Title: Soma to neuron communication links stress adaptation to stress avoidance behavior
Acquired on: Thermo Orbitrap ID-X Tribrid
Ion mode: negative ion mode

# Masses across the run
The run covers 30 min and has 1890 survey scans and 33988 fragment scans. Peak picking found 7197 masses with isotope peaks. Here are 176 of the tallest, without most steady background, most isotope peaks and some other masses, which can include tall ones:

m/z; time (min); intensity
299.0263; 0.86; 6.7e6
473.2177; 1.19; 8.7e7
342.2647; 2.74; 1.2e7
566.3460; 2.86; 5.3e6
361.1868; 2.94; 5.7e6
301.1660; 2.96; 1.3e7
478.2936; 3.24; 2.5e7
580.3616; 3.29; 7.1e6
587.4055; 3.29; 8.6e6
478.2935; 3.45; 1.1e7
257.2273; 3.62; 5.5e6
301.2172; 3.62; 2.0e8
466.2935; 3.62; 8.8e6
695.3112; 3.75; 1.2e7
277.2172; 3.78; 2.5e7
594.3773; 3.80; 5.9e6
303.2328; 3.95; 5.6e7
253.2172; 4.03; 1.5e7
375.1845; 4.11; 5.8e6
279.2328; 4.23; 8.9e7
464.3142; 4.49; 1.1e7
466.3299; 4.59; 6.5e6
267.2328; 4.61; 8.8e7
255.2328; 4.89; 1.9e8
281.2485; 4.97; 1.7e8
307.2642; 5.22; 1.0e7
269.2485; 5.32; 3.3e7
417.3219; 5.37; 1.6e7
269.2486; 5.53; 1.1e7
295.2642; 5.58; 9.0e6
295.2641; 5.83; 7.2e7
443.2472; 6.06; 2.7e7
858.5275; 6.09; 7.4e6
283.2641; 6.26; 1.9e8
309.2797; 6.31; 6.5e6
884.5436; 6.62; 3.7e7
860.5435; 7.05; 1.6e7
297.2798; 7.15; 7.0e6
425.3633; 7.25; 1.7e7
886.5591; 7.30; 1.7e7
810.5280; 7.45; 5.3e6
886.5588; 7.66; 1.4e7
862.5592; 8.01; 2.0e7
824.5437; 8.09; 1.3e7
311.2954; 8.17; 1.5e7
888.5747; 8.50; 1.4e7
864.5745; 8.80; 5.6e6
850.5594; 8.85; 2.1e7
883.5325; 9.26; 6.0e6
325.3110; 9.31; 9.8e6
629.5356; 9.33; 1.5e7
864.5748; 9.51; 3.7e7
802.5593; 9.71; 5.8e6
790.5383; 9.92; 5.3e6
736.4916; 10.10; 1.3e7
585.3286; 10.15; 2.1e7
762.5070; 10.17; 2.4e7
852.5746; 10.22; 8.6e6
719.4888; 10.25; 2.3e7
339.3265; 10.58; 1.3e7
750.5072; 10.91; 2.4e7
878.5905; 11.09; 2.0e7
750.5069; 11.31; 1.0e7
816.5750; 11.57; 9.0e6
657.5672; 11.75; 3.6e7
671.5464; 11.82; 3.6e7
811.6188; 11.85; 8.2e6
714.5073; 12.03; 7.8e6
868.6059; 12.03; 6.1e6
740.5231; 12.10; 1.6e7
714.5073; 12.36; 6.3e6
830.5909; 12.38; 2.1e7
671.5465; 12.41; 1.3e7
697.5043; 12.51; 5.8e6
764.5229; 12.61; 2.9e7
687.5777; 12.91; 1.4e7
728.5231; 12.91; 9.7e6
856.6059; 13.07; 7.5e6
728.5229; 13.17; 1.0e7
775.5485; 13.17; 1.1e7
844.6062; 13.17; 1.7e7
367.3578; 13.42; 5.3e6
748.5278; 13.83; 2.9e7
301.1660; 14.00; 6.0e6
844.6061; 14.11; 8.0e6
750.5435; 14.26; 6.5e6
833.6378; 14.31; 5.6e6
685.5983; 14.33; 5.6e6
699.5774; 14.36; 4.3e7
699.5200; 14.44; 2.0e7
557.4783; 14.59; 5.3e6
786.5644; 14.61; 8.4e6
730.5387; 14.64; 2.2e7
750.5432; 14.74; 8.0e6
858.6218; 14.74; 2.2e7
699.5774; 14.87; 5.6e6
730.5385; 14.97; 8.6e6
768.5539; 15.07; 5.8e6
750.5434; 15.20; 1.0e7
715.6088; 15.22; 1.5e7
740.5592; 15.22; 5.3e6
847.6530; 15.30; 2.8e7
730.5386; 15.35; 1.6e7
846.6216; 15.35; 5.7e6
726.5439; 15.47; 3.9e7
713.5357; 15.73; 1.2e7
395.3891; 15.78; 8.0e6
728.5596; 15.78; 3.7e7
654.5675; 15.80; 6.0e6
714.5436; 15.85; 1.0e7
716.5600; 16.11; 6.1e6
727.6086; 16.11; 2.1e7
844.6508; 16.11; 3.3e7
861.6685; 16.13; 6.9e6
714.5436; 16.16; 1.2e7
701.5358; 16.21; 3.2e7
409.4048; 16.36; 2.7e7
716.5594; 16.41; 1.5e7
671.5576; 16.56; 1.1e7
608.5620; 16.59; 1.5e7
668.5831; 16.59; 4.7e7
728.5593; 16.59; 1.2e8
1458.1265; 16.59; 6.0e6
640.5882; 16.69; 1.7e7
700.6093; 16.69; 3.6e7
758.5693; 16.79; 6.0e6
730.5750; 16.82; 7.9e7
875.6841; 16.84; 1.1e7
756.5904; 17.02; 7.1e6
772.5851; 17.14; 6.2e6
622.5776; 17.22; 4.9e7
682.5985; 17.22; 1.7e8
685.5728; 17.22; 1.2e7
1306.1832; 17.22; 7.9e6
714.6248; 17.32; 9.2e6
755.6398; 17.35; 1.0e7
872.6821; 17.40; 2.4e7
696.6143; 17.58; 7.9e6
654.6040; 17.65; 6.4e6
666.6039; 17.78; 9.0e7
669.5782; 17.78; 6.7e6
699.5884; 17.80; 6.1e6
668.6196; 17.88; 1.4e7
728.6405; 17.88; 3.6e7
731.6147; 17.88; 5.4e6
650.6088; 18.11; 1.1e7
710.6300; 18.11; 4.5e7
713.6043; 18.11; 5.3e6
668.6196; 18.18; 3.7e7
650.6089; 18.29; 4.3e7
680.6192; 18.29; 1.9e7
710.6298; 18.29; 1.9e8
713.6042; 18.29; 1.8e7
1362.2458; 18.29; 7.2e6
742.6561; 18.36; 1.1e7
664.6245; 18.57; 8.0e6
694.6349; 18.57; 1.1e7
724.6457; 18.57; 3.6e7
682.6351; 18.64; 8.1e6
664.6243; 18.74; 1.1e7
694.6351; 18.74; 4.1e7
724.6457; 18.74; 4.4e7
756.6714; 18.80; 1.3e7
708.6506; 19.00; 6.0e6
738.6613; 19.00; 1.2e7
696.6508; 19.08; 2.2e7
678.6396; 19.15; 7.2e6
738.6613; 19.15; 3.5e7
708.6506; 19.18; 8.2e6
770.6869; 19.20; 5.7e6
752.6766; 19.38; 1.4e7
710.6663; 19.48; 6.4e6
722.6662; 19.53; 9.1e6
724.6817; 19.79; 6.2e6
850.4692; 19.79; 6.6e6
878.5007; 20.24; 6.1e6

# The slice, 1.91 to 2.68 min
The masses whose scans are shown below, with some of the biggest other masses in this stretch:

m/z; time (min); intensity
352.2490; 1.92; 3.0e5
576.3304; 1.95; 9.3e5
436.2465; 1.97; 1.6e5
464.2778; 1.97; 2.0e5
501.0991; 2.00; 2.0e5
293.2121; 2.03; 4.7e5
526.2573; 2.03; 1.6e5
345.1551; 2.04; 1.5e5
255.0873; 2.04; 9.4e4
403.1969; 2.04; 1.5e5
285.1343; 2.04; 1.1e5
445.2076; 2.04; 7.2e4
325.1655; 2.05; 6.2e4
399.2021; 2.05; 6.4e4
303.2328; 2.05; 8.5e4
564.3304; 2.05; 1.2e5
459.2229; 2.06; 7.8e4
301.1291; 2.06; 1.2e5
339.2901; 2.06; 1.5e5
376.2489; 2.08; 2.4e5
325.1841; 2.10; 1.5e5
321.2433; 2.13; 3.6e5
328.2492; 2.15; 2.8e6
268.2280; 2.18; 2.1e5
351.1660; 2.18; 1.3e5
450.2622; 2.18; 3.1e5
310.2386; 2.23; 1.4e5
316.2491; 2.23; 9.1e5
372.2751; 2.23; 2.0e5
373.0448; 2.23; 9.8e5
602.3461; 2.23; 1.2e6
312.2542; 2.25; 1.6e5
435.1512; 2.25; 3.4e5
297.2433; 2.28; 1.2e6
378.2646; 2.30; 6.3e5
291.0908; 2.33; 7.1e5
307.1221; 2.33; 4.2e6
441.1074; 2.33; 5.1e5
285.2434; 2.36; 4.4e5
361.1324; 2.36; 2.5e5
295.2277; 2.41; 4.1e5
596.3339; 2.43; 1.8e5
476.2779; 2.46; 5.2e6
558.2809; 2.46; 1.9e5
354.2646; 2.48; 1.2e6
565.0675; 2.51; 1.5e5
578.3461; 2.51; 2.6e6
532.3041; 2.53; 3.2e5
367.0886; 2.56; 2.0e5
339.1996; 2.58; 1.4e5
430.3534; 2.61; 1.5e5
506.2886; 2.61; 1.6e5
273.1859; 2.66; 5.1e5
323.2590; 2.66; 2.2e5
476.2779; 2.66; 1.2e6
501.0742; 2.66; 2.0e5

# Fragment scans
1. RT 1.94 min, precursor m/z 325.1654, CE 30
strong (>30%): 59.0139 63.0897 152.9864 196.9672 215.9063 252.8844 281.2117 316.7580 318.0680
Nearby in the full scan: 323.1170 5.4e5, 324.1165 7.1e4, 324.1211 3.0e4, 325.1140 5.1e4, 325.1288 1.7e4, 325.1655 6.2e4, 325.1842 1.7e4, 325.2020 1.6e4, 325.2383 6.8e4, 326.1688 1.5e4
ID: Ion formula probably C17H25O6-. Another ion of the same compound would help confirm this. Some main peaks are unassigned, so the spectrum may be mixed. The spectrum may be mixed.

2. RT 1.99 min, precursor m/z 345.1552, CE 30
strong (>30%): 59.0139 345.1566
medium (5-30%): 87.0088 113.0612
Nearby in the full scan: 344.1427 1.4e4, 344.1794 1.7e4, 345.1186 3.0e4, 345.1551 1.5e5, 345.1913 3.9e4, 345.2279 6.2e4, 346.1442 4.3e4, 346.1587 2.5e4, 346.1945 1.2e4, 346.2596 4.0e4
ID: The ion is C16H25O8-. Estimated probability 0.97.
Fragment ions:
  59.0139 = C2H3O2-
  87.0088 = C3H3O3-
  113.0612 = C6H9O2-
  345.1566 = precursor

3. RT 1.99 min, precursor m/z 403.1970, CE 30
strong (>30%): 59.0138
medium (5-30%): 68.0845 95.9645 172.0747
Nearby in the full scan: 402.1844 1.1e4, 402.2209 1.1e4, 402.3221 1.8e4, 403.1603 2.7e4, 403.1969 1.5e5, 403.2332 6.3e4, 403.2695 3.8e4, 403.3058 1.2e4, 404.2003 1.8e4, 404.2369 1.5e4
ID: Ion formula probably C19H31O9-. Possibly formed in the source. Estimated probability 0.64.
Fragment ions:
  59.0138 = C2H3O2-

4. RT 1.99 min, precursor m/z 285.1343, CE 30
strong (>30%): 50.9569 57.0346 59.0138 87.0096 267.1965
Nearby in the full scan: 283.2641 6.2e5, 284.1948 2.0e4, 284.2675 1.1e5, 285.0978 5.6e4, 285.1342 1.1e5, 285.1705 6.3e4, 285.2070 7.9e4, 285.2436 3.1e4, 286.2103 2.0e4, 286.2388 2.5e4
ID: Ion formula probably C14H21O6-. A better scan would help confirm this. Estimated probability 0.89. The spectrum may be mixed.
Fragment ions:
  57.0346 = C3H5O-
  59.0138 = C2H3O2-
  87.0096 = C3H3O3- loss of C11H18O3

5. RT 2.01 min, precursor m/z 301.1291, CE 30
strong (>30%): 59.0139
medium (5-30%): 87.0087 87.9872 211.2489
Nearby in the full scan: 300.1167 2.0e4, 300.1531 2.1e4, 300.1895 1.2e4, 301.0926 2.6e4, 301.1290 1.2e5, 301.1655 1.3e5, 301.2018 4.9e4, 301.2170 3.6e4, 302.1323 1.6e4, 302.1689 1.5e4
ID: Ion formula probably C14H21O7-. Estimated probability 0.89. The spectrum may be mixed.
Fragment ions:
  59.0139 = C2H3O2-
  87.0087 = C3H3O3-

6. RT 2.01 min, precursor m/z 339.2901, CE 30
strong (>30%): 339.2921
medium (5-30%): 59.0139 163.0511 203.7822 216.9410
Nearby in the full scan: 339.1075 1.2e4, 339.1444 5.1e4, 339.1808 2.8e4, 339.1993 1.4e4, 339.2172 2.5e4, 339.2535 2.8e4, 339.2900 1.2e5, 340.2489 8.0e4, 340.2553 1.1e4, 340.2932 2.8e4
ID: The ion is C21H39O3-. Estimated probability 0.91.
Fragment ions:
  59.0139 = C2H3O2-
  339.2921 = precursor

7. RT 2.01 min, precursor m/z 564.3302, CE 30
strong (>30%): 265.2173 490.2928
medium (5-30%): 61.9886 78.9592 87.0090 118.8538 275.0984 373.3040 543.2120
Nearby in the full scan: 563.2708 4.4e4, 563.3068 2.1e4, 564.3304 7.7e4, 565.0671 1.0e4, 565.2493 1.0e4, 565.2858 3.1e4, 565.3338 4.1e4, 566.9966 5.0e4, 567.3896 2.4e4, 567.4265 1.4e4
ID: The ion is C27H51NO9P-. Estimated probability 0.99.
Fragment ions:
  78.9592 = O3P-
  87.0090 = C3H3O3-
  265.2173 = C17H29O2-
  490.2928 = C24H45NO7P- loss of C3H6O2

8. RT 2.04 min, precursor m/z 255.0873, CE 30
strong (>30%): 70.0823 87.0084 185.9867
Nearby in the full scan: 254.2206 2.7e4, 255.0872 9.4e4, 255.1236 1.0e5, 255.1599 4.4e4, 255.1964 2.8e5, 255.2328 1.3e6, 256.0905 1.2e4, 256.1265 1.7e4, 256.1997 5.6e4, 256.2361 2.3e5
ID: Ion formula probably C12H15O6-. The spectrum may be mixed.

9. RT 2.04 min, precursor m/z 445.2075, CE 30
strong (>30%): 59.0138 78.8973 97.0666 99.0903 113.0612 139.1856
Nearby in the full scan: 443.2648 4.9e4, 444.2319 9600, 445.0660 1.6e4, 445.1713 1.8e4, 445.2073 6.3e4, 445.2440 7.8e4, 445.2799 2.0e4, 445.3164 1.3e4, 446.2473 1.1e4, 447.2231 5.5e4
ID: Ion formula probably C21H33O10-. Estimated probability 0.65. The spectrum may be mixed.
Fragment ions:
  59.0138 = C2H3O2-
  97.0666 = C6H9O-
  113.0612 = C6H9O2-

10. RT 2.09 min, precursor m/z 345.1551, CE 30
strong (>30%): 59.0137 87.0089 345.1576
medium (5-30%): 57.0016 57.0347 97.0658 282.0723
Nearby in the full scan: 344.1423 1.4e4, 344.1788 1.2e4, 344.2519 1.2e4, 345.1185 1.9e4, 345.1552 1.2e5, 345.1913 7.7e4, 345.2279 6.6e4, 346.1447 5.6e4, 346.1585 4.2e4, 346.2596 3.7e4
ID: Ion formula probably C16H25O8-. Estimated probability 0.81. The spectrum may be mixed.
Fragment ions:
  57.0347 = C3H5O-
  59.0137 = C2H3O2-
  87.0089 = C3H3O3-
  97.0658 = C6H9O-
  345.1576 = precursor

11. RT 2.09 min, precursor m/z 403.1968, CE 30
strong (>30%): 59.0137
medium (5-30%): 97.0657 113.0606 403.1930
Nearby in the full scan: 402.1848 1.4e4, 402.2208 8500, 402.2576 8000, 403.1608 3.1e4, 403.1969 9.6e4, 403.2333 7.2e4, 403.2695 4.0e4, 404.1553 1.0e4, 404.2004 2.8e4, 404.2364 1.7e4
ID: The ion is C19H31O9-. Estimated probability 0.99.
Fragment ions:
  59.0137 = C2H3O2-
  97.0657 = C6H9O-
  113.0606 = C6H9O2-
  403.1930 = precursor

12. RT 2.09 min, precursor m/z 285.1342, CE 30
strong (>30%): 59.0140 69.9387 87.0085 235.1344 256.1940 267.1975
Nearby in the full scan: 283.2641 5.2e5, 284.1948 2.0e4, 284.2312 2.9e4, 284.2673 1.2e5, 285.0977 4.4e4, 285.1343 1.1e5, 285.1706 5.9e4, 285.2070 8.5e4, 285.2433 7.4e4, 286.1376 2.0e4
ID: Ion formula probably C14H21O6-. A better scan would help confirm this. The spectrum may be mixed.

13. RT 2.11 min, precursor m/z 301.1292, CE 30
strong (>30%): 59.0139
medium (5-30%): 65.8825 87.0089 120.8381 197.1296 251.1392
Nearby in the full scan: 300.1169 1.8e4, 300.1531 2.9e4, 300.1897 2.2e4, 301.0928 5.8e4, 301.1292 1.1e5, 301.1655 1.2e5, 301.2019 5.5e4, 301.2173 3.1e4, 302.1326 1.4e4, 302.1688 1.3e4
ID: Ion formula probably C14H21O7-. Estimated probability 0.59. The spectrum may be mixed.
Fragment ions:
  59.0139 = C2H3O2-
  87.0089 = C3H3O3-

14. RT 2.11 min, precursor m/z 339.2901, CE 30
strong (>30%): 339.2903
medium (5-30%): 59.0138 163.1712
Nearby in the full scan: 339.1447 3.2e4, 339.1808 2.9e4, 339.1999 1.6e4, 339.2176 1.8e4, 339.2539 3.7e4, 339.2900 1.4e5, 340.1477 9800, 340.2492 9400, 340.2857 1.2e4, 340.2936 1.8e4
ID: Ion formula probably C21H39O3-. A better scan would help confirm this. Estimated probability 0.88.
Fragment ions:
  59.0138 = C2H3O2-
  339.2903 = precursor

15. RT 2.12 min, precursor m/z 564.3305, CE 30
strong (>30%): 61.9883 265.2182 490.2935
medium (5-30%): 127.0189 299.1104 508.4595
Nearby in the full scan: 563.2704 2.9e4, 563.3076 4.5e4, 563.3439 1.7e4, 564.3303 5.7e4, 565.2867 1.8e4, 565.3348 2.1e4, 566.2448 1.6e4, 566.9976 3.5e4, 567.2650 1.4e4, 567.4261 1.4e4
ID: Ion formula probably C27H51NO9P-. Estimated probability 0.76.
Fragment ions:
  265.2182 = C17H29O2-
  490.2935 = C24H45NO7P- loss of C3H6O2

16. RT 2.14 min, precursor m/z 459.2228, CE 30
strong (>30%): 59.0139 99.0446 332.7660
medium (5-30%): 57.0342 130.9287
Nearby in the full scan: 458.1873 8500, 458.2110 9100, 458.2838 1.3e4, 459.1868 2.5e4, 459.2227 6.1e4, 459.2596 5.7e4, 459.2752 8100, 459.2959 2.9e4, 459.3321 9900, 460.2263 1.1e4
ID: Ion formula probably C22H35O10-. A better scan would help confirm this. Estimated probability 0.85. The spectrum may be mixed.
Fragment ions:
  57.0342 = C3H5O-
  59.0139 = C2H3O2-
  99.0446 = C5H7O2-

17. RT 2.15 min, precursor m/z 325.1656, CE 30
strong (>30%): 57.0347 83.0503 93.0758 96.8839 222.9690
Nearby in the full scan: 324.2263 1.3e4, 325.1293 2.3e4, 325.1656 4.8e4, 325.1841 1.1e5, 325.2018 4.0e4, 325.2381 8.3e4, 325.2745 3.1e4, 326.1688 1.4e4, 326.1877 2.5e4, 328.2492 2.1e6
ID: Ion formula probably C17H25O6-. Another ion of the same compound would help confirm this. The spectrum may be mixed.

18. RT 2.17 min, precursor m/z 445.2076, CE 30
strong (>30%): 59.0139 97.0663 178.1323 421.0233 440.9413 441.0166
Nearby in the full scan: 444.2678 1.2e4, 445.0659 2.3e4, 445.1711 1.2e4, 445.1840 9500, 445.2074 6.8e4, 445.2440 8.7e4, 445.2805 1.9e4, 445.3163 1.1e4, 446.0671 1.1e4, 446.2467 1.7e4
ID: Ion formula probably C21H33O10-. Another ion of the same compound would help confirm this. The spectrum may be mixed.

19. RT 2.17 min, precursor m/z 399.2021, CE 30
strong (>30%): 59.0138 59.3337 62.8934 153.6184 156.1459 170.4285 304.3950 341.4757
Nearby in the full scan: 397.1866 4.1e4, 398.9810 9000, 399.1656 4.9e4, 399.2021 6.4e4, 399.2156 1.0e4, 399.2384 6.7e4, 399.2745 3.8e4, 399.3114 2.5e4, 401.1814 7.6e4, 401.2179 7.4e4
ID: Ion formula probably C20H31O8-. Some main peaks are unassigned, so the spectrum may be mixed. The spectrum may be mixed.

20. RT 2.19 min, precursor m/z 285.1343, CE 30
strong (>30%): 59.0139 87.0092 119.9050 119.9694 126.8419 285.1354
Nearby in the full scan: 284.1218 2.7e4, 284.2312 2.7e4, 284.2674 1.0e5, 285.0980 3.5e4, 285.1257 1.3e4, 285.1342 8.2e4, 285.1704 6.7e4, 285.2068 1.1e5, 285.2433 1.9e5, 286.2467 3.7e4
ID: Ion formula probably C14H21O6-. Estimated probability 0.85. The spectrum may be mixed.
Fragment ions:
  59.0139 = C2H3O2-
  87.0092 = C3H3O3- loss of C11H18O3
  285.1354 = precursor

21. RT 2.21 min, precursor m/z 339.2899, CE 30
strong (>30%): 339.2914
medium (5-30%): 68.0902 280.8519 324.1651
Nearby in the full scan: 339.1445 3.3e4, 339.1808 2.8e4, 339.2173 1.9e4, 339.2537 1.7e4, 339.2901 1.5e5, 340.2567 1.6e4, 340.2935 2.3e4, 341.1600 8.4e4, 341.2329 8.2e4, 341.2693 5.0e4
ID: Ion formula probably C21H39O3-. A better scan would help confirm this.

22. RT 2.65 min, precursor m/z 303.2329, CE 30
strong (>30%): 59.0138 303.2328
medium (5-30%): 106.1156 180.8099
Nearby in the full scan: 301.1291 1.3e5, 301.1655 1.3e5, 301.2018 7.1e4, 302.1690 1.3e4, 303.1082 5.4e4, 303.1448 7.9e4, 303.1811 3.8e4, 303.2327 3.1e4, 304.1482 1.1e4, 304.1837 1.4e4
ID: Ion formula probably C20H31O2-. A better scan would help confirm this. Estimated probability 0.85. The spectrum may be mixed.
Fragment ions:
  59.0138 = C2H3O2-
  303.2328 = precursor

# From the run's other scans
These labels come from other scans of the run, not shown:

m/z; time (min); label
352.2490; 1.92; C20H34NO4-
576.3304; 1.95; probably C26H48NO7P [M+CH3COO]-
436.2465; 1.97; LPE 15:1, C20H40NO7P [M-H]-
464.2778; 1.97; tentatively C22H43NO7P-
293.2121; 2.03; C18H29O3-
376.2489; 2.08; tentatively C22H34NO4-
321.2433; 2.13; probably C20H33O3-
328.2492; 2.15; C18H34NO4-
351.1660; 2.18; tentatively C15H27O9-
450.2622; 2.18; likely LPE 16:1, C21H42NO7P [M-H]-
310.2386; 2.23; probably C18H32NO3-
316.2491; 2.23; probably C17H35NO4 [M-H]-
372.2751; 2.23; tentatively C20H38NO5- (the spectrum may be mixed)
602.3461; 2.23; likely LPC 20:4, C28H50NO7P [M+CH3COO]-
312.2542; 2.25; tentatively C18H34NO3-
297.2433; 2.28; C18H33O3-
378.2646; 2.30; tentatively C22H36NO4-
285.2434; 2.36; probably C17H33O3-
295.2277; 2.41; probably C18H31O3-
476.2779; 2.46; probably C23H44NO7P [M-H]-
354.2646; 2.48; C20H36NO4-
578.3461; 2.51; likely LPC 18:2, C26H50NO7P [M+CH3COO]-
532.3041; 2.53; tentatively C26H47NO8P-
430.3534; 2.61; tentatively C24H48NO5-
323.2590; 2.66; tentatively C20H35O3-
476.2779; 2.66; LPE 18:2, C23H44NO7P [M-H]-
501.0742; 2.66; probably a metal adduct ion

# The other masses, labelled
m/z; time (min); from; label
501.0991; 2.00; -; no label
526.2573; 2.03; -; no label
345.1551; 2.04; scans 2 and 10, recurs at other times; C16H25O8- (perhaps background, or a peak's tail)
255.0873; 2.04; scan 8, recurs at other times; tentatively C12H15O6- (the spectrum may be mixed) (perhaps background, or a peak's tail)
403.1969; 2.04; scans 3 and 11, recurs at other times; tentatively C19H31O9- (perhaps background, or a peak's tail)
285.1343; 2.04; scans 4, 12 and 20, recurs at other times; tentatively C14H21O6- (the spectrum may be mixed) (perhaps background, or a peak's tail)
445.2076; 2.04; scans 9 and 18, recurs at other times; tentatively C21H33O10- (the spectrum may be mixed) (perhaps background, or a peak's tail)
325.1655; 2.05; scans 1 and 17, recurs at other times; tentatively C17H25O6- (the spectrum may be mixed) (perhaps background, or a peak's tail)
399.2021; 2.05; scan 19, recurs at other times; tentatively C20H31O8- (the spectrum may be mixed) (perhaps background, or a peak's tail)
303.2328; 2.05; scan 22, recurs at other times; tentatively C20H31O2- (the spectrum may be mixed) (perhaps background, or a peak's tail)
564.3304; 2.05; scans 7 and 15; C27H51NO9P-
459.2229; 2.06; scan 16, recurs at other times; tentatively C22H35O10- (the spectrum may be mixed) (perhaps background, or a peak's tail)
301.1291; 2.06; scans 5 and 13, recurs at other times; tentatively C14H21O7- (the spectrum may be mixed) (perhaps background, or a peak's tail)
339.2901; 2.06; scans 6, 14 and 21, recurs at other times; C21H39O3- (perhaps background, or a peak's tail)
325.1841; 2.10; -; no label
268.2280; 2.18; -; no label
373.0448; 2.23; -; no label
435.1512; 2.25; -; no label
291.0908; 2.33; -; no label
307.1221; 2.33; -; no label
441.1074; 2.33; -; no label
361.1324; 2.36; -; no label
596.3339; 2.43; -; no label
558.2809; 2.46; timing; probably [M-H+CH3COONa]- of the molecule that gives 476.2779 (C23H44NO7P)
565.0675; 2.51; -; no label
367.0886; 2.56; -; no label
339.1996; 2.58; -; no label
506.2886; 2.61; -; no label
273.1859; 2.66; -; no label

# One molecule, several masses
- At 2.46 min, 2 masses probably come from one molecule, C23H44NO7P: 476.2779 [M-H]- and 558.2809 [M-H+CH3COONa]-.